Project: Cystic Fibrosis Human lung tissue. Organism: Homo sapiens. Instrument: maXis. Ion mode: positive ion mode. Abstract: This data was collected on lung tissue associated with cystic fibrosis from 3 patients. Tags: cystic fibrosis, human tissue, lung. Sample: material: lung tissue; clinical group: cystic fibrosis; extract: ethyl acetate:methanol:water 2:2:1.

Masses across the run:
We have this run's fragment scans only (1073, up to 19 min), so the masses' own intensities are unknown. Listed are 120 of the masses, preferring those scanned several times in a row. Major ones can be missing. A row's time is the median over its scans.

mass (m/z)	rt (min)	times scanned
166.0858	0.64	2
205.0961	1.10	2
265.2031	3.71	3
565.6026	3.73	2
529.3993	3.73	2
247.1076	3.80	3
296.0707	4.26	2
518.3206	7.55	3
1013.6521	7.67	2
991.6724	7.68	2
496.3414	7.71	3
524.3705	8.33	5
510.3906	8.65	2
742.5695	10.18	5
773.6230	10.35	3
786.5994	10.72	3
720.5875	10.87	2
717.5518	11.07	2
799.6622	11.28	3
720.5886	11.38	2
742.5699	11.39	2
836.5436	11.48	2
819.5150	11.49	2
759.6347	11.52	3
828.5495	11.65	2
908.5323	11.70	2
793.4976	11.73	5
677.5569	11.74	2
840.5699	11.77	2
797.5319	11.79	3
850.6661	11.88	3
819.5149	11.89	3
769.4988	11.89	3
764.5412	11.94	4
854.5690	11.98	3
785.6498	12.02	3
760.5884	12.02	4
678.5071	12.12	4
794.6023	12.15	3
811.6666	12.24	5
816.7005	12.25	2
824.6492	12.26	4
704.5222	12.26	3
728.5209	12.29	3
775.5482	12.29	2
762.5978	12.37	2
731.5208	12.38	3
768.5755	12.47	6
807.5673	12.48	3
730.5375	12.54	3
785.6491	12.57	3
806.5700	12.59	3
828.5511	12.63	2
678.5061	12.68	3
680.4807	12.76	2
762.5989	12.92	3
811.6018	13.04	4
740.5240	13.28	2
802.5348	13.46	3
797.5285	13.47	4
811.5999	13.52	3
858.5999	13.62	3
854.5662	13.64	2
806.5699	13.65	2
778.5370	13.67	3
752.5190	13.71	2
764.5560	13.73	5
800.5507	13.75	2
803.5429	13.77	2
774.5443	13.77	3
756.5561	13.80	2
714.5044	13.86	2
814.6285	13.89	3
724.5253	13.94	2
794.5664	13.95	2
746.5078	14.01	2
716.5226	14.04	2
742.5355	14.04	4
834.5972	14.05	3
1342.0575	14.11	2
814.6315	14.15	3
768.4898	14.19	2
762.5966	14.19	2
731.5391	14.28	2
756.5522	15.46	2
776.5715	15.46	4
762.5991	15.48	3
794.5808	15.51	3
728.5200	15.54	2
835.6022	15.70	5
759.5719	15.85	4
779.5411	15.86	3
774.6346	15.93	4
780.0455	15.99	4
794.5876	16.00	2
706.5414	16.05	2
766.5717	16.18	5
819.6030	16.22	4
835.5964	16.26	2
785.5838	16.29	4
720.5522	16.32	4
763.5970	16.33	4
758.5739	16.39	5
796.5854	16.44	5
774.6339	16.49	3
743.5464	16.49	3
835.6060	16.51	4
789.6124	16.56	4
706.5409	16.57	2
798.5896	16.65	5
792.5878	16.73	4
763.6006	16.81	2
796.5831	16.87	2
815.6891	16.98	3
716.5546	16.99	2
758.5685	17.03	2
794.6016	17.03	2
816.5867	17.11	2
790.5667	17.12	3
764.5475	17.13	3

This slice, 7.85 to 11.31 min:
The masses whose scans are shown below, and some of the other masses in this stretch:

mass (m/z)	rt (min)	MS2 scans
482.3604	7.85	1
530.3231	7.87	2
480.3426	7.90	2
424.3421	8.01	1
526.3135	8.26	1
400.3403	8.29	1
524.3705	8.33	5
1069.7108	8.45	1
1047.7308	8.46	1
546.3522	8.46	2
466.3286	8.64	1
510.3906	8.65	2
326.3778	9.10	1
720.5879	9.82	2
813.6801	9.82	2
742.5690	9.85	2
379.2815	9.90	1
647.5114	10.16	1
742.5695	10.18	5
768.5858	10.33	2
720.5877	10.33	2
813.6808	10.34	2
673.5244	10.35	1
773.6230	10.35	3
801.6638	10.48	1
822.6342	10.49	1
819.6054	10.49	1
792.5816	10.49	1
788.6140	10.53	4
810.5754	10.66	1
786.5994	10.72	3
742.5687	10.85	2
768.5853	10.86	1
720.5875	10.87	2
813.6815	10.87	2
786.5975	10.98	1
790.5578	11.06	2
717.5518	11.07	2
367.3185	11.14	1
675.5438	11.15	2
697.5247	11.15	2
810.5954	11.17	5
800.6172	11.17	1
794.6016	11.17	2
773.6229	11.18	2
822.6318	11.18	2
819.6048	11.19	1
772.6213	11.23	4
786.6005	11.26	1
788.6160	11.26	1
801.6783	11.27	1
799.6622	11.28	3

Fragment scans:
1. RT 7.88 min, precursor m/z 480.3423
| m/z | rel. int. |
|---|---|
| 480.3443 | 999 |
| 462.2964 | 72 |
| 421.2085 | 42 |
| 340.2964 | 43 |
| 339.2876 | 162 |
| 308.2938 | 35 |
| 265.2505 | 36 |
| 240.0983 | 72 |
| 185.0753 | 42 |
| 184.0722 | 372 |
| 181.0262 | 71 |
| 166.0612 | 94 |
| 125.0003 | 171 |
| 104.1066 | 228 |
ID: C24H51NO6P+; most likely C24H50NO6P as [M+H]+. No structure assigned. Estimated probability 0.94. Likely class: Glycerophospholipids.
Peak assignments: 480.3443 C24H51NO6P+ precursor; 339.2876 C21H39O3+; 308.2938 C20H38NO+; 265.2505 C18H33O+; 240.0983 C8H19NO5P+; 181.0262 C5H10O5P+; 166.0612 C5H13NO3P+; 104.1066 C5H14NO+

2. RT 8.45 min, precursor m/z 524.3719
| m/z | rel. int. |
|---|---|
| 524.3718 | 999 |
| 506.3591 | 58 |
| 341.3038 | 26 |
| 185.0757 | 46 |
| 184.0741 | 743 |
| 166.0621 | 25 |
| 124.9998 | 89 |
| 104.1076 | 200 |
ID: [M+H]+ of LPC 18:0, C26H54NO7P (rule-based lipid annotation). The spectrum gives chain length, not branching or attachment site.
Peak assignments: 524.3718 C26H55NO7P+ precursor; 506.3591 C26H53NO6P+ (H2O lost); 104.1076 C5H14NO+

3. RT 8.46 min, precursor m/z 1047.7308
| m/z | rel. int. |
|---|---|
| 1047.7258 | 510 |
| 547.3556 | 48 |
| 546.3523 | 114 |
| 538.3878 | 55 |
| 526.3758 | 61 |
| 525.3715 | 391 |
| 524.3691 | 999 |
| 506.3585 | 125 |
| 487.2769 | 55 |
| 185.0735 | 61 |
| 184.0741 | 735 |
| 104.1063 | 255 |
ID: Composition C52H109N2O14P2+; not identified further.

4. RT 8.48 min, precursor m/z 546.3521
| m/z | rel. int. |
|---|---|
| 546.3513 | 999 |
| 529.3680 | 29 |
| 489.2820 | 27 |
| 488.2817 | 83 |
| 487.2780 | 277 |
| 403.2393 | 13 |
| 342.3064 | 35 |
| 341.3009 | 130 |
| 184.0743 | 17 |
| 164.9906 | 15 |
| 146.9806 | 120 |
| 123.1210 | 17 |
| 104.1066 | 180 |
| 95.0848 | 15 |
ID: A weak lead: LPC 18:0, C26H54NO7P, [M+Na]+. Estimated probability 0.54.
Peak assignments: 546.3513 C26H54NNaO7P+ precursor; 487.2780 C23H45NaO7P+ (C3H9N lost); 104.1066 C5H14NO+

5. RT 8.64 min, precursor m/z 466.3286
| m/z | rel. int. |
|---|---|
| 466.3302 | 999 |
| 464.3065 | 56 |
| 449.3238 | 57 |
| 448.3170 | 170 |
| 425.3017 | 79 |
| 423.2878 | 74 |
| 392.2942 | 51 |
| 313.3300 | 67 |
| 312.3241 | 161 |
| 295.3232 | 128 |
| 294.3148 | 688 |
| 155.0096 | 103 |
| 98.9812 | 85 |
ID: C23H49NO6P+; most likely C23H48NO6P as [M+H]+. No structure assigned. Estimated probability 0.96. Likely class: Glycerophospholipids.
Candidates for C23H48NO6P [M+H]+, with the chance of each: CCCCCCCCC=CCCCCCCCCNCCOP(=O)(O)OCC(O)CO (in silico) (0.09); something else (0.91)
Peak assignments: 466.3302 C23H49NO6P+ precursor; 448.3170 C23H47NO5P+ (H2O lost); 425.3017 C21H46O6P+ (C2H3N lost); 423.2878 C21H44O6P+ (C2H5N lost); 392.2942 C20H43NO4P+ (C3H6O2 lost); 312.3241 C20H42NO+ (C3H7O5P lost); 294.3148 C20H40N+ (C3H9O6P lost); 155.0096 C3H8O5P+

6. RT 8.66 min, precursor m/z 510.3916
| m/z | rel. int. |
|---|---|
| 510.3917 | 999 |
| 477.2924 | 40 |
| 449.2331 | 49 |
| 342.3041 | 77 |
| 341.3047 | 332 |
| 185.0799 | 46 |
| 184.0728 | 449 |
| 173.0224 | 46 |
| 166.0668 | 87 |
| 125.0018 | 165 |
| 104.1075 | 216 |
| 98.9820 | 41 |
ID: C26H57NO6P+; most likely C26H56NO6P as [M+H]+. No structure assigned. Estimated probability 0.98. Likely class: Glycerophospholipids.
Peak assignments: 510.3917 C26H57NO6P+ precursor; 341.3047 C21H41O3+; 104.1075 C5H14NO+

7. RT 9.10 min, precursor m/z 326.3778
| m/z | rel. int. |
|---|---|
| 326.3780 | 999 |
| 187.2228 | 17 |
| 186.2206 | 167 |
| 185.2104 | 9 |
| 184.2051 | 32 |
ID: [M]+ of C22H48N: Didecyl-dimethylammonium, CCCCCCCCCC[N+](C)(C)CCCCCCCCCC, or an isomer much like it. Estimated probability 0.96. Likely class: Organonitrogen compounds.
Peak assignments: 326.3780 C22H48N+ precursor; 186.2206 C12H28N+ (C10H20 lost); 184.2051 C12H26N+ (C10H22 lost)

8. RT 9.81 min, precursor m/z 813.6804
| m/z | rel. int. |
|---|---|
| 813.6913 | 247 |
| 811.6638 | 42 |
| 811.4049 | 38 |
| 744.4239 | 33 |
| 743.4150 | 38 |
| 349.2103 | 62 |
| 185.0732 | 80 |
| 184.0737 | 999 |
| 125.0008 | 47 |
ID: [M+H]+ of SM 42:2;O2, C47H93N2O6P (rule-based lipid annotation).

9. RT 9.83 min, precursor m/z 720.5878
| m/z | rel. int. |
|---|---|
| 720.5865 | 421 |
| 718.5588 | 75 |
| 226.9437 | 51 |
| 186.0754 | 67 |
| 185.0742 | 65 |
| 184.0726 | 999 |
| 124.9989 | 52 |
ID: Level 3: PC O-32:0 | C40H82NO7P | [M+H]+.

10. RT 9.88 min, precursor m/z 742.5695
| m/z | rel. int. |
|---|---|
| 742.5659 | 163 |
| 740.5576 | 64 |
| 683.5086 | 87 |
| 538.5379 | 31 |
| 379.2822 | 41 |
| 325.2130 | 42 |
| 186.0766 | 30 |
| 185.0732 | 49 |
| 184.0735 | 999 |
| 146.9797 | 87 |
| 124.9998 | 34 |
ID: Comes out with scan 9, and the two masses fit one molecule, C40H82NO7P, as [M+H]+ there and [M+Na]+ here. Going by this scan only: A weak lead: PC O-34:3, C42H80NO7P, [M+H]+. A better scan would help confirm this. Estimated probability 0.66.
Peak assignments: 742.5659 C42H81NO7P+ precursor; 379.2822 C23H39O4+

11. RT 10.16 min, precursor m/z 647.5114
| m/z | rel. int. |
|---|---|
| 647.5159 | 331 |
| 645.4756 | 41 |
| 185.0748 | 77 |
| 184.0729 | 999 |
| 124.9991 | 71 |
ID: C35H72N2O6P+; most likely C35H71N2O6P as [M+H]+. No structure assigned. Estimated probability 0.99. Likely class: Sphingolipids.

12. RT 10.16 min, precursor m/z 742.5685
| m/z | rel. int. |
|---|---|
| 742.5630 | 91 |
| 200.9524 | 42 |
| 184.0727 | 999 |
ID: Tentative composition C42H81NO7P+. A better scan would help confirm this. Estimated probability 0.72.

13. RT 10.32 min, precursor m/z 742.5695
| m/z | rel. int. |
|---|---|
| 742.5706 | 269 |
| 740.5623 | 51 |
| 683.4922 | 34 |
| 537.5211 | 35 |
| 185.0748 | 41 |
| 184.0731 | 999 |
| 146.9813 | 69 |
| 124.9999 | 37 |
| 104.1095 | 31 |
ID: C42H81NO7P+; most likely C42H80NO7P as [M+H]+. No structure assigned. A better scan would help confirm this. Estimated probability 0.73.

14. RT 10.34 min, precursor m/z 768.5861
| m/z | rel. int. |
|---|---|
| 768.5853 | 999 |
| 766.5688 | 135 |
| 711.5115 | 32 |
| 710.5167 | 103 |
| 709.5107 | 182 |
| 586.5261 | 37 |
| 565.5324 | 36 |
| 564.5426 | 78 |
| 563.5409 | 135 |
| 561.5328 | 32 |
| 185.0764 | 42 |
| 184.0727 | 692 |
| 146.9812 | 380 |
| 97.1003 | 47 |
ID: Tentative composition C44H83NO7P+. Estimated probability 0.83. Likely class: Glycerophospholipids. A better scan would help confirm this.
Peak assignments: 768.5853 C44H83NO7P+ precursor; 710.5167 C40H73NO7P+ (C4H10 lost); 709.5107 C41H74O7P+ (C3H9N lost); 565.5324 C40H69O+; 563.5409 C37H71O3+; 561.5328 C34H74O3P+; 97.1003 C7H13+

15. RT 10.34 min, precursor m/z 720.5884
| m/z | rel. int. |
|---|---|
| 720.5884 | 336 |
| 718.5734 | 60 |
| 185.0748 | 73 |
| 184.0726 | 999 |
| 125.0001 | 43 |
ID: Lipid: PC O-32:0 (C40H82NO7P, [M+H]+).

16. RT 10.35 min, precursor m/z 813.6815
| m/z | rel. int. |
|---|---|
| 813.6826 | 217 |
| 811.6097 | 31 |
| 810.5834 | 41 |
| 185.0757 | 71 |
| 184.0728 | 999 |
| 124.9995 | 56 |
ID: C47H94N2O6P+; most likely C47H93N2O6P as [M+H]+. No structure assigned. Estimated probability 0.92. Likely class: Sphingolipids.

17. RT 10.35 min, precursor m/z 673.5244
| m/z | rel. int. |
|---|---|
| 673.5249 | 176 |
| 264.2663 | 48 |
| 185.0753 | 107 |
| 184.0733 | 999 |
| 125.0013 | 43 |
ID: C37H74N2O6P+; most likely C37H73N2O6P as [M+H]+. No structure assigned. Estimated probability 0.97. Likely class: Sphingolipids.
Peak assignments: 673.5249 C37H74N2O6P+ precursor; 264.2663 C18H34N+

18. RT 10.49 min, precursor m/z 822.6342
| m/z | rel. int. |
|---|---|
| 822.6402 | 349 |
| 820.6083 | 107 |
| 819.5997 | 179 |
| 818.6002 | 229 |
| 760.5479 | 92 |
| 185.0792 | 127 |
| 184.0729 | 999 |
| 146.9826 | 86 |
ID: C48H89NO7P+; most likely C48H88NO7P as [M+H]+. No structure assigned. Estimated probability 0.95. Likely class: Glycerophospholipids.

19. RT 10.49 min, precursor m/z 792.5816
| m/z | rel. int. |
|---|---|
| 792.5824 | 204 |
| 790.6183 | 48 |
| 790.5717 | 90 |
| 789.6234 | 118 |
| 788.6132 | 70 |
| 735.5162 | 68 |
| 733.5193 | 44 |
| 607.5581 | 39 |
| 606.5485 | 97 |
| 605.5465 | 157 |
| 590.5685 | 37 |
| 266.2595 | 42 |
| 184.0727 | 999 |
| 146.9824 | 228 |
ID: Tentative composition C46H83NO7P+. A better scan would help confirm this. Estimated probability 0.75.
Peak assignments: 792.5824 C46H83NO7P+ precursor; 733.5193 C43H74O7P+ (C3H9N lost); 606.5485 C38H72NO4+ (C8H11O3P lost)

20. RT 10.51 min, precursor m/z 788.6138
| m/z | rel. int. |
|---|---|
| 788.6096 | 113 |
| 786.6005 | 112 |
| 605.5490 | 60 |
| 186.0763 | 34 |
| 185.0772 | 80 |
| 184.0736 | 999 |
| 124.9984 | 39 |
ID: C44H87NO8P+; most likely C44H86NO8P as [M+H]+. No structure assigned. Estimated probability 0.91. Likely class: Glycerophospholipids. A better scan would help confirm this.
Peak assignments: 788.6096 C44H87NO8P+ precursor; 605.5490 C39H73O4+ (C5H14NO4P lost)

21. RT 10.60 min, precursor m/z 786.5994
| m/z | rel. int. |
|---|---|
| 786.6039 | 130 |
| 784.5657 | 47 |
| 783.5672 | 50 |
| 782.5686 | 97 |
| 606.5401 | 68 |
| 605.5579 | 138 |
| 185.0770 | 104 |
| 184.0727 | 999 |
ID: Lipid: PC 36:2 (C44H84NO8P, [M+H]+). Only the total of carbons and double bonds is known.
Peak assignments: 786.6039 C44H85NO8P+ precursor; 605.5579 C36H78O4P+ (C8H7NO4 lost)

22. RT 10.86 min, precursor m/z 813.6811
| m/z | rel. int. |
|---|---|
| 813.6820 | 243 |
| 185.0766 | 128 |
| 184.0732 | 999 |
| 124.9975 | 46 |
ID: sphingomyelin; SM 42:2;O2; C47H93N2O6P; [M+H]+.

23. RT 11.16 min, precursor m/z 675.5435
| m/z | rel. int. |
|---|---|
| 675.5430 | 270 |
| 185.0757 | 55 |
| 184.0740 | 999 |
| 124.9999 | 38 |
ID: C37H76N2O6P+; most likely C37H75N2O6P as [M+H]+. No structure assigned. Estimated probability 0.98. Likely class: Sphingolipids.

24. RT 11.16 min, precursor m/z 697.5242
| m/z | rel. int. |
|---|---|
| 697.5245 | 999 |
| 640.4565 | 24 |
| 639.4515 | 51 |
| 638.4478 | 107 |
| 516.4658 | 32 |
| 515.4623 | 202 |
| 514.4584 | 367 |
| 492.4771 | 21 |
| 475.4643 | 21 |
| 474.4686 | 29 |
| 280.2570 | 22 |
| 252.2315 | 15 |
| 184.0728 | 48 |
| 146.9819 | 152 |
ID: Comes out with scan 23, and together they fit one molecule, C37H75N2O6P, as [M+H]+ there and [M+Na]+ here. The ion is then C37H75N2NaO6P+.
Peak assignments: 697.5245 C37H75N2NaO6P+ precursor; 638.4478 C34H66NNaO6P+ (C3H9N lost)

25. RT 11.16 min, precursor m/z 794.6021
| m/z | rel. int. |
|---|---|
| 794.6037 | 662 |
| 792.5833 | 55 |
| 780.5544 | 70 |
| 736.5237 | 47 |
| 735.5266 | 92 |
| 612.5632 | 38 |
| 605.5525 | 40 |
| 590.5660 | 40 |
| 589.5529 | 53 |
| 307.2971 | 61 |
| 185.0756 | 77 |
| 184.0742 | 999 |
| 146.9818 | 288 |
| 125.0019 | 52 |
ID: C46H85NO7P+; most likely C46H84NO7P as [M+H]+. No structure assigned. Estimated probability 0.86. Likely class: Glycerophospholipids. A better scan would help confirm this.
Peak assignments: 794.6037 C46H85NO7P+ precursor; 736.5237 C42H75NO7P+ (C4H10 lost); 735.5266 C43H76O7P+ (C3H9N lost); 605.5525 C39H73O4+ (C7H12NO3P lost); 307.2971 C21H39O+

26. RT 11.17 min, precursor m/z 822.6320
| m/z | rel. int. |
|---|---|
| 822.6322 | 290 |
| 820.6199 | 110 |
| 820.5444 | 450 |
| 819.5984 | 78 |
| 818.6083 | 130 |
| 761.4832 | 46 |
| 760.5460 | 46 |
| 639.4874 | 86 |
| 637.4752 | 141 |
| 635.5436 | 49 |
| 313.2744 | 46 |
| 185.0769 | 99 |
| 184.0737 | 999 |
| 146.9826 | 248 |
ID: C48H89NO7P+; most likely C48H88NO7P as [M+H]+. No structure assigned. Estimated probability 0.89. Likely class: Glycerophospholipids. A better scan would help confirm this.
Peak assignments: 822.6322 C48H89NO7P+ precursor; 635.5436 C36H76O6P+ (C12H13NO lost); 313.2744 C19H37O3+

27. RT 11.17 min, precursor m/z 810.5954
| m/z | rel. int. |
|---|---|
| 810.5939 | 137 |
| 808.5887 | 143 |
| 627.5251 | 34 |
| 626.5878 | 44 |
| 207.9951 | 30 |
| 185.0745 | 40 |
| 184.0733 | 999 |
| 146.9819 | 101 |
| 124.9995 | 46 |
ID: C46H85NO8P+; most likely C46H84NO8P as [M+H]+. No structure assigned. Estimated probability 0.93. Likely class: Glycerophospholipids.
Peak assignments: 626.5878 C42H76NO2+ (C4H9O6P lost)

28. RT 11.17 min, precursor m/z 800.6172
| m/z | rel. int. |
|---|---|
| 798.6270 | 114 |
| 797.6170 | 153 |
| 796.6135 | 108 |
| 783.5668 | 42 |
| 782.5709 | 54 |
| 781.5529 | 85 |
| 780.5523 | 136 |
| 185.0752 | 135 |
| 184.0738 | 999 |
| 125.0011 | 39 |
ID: C45H87NO8P+; most likely C45H86NO8P as [M+H]+. No structure assigned. Estimated probability 0.97. Likely class: Glycerophospholipids.

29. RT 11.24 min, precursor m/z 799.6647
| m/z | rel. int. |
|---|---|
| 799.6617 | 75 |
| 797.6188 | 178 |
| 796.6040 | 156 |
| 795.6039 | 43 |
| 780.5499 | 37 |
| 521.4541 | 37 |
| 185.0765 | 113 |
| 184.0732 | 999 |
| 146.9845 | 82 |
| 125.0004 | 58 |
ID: Likely the lipid SM 41:2;O2 (C46H91N2O6P, [M+H]+). Estimated probability 0.72.

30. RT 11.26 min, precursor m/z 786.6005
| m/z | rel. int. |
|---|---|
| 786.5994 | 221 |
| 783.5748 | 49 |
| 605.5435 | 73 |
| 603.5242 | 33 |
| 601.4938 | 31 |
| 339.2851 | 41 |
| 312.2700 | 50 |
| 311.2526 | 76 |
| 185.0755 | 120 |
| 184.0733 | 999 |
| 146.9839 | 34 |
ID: Composition C44H85NO8P+; not identified further. Estimated probability 0.98. Likely class: Glycerophospholipids.
Peak assignments: 786.5994 C44H85NO8P+ precursor; 312.2700 C22H34N+

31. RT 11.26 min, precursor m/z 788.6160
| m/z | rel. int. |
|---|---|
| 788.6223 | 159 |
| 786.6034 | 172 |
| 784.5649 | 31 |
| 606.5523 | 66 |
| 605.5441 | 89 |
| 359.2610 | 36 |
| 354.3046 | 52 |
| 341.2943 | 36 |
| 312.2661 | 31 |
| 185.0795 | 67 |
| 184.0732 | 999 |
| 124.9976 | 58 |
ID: Fragments are those of a phosphatidylcholine. Mass fits PC 36:1, C44H86NO8P, as [M+H]+.

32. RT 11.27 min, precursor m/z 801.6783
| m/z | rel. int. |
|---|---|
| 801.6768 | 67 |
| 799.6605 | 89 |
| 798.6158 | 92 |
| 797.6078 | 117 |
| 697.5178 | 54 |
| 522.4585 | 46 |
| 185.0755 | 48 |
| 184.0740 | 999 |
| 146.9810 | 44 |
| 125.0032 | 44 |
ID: Likely the lipid SM 41:2;O2 (C46H91N2O6P, [M+H]+). What was isolated is the M+2 isotope of that ion. Estimated probability 0.79.

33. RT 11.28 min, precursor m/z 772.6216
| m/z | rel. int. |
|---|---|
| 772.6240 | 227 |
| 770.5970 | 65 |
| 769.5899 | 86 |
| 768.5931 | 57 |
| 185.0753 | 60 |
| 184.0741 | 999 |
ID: C44H87NO7P+; most likely C44H86NO7P as [M+H]+. No structure assigned. Estimated probability 0.97. Likely class: Glycerophospholipids.

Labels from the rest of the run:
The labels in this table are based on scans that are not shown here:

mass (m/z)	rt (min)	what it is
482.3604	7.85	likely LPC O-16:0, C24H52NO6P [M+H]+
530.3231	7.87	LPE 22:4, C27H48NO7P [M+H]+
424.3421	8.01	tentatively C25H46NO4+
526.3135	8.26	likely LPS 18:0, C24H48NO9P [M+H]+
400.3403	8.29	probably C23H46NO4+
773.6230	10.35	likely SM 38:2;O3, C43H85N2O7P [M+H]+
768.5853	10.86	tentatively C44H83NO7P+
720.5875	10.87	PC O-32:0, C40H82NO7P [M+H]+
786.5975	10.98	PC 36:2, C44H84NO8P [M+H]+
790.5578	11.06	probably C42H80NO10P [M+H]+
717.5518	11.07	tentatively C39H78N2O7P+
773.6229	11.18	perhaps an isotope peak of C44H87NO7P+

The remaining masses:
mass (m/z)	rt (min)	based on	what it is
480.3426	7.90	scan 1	probably C24H50NO6P [M+H]+
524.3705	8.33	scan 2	LPC 18:0, C26H54NO7P [M+H]+
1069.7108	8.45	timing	probably [2M+Na]+ of the molecule that gives 546.3522 (tentatively LPC 18:0)
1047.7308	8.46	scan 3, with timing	probably [2M+H]+ of the molecule that gives 546.3522 (tentatively LPC 18:0)
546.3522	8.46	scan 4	tentatively LPC 18:0, C26H54NO7P [M+Na]+
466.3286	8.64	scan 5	probably C23H48NO6P [M+H]+
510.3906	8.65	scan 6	probably C26H56NO6P [M+H]+
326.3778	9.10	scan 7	Didecyl-dimethylammonium or an isomer, C22H48N [M]+, usually a lab contaminant
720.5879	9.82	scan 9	PC O-32:0, C40H82NO7P [M+H]+
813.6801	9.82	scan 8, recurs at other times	SM 42:2;O2, C47H93N2O6P [M+H]+ (perhaps background, or a peak's tail)
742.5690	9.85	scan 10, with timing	tentatively PC O-34:3, C42H80NO7P [M+H]+, though it may just be [M+Na]+ of the molecule that gives 720.5879 (PC O-32:0)
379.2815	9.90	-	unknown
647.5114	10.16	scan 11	probably C35H71N2O6P [M+H]+
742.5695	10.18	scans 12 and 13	probably C42H80NO7P [M+H]+
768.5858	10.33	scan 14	tentatively C44H83NO7P+
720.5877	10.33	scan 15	PC O-32:0, C40H82NO7P [M+H]+
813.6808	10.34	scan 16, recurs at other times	probably C47H93N2O6P [M+H]+ (perhaps background, or a peak's tail)
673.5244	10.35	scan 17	probably C37H73N2O6P [M+H]+
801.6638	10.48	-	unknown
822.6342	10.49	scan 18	probably C48H88NO7P [M+H]+
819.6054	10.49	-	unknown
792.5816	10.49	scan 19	tentatively C46H83NO7P+
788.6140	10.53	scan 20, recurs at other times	probably C44H86NO8P [M+H]+ (perhaps background, or a peak's tail)
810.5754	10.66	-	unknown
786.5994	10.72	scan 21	PC 36:2, C44H84NO8P [M+H]+
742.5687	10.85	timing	probably [M+Na]+ of the molecule that gives 720.5875 (PC O-32:0)
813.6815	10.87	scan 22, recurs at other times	SM 42:2;O2, C47H93N2O6P [M+H]+ (perhaps background, or a peak's tail)
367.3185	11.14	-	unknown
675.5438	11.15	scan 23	probably C37H75N2O6P [M+H]+
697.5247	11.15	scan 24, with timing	probably [M+Na]+ of the molecule that gives 675.5438 (C37H75N2O6P)
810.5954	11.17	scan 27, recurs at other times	probably C46H84NO8P [M+H]+ (perhaps background, or a peak's tail)
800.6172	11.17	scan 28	probably C45H86NO8P [M+H]+
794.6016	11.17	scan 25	probably C46H84NO7P [M+H]+
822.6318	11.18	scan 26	probably C48H88NO7P [M+H]+
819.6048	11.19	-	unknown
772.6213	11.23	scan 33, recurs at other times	probably C44H86NO7P [M+H]+ (perhaps background, or a peak's tail)
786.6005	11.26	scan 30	C44H85NO8P+
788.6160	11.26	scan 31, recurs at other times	PC 36:1, C44H86NO8P [M+H]+ (perhaps background, or a peak's tail)
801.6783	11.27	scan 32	perhaps an isotope peak of C46H92N2O6P+
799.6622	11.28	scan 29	likely SM 41:2;O2, C46H91N2O6P [M+H]+

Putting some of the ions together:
- At 8.46 min, 3 masses probably come from one molecule, tentatively LPC 18:0 (C26H54NO7P): 546.3522 [M+Na]+, 1047.7308 [2M+H]+ and 1069.7108 [2M+Na]+.
- At 10.87 min, 2 masses probably come from one molecule, PC O-32:0 (C40H82NO7P): 720.5875 [M+H]+ and 742.5687 [M+Na]+.
- At 11.15 min, 2 masses probably come from one molecule, C37H75N2O6P: 675.5438 [M+H]+ and 697.5247 [M+Na]+.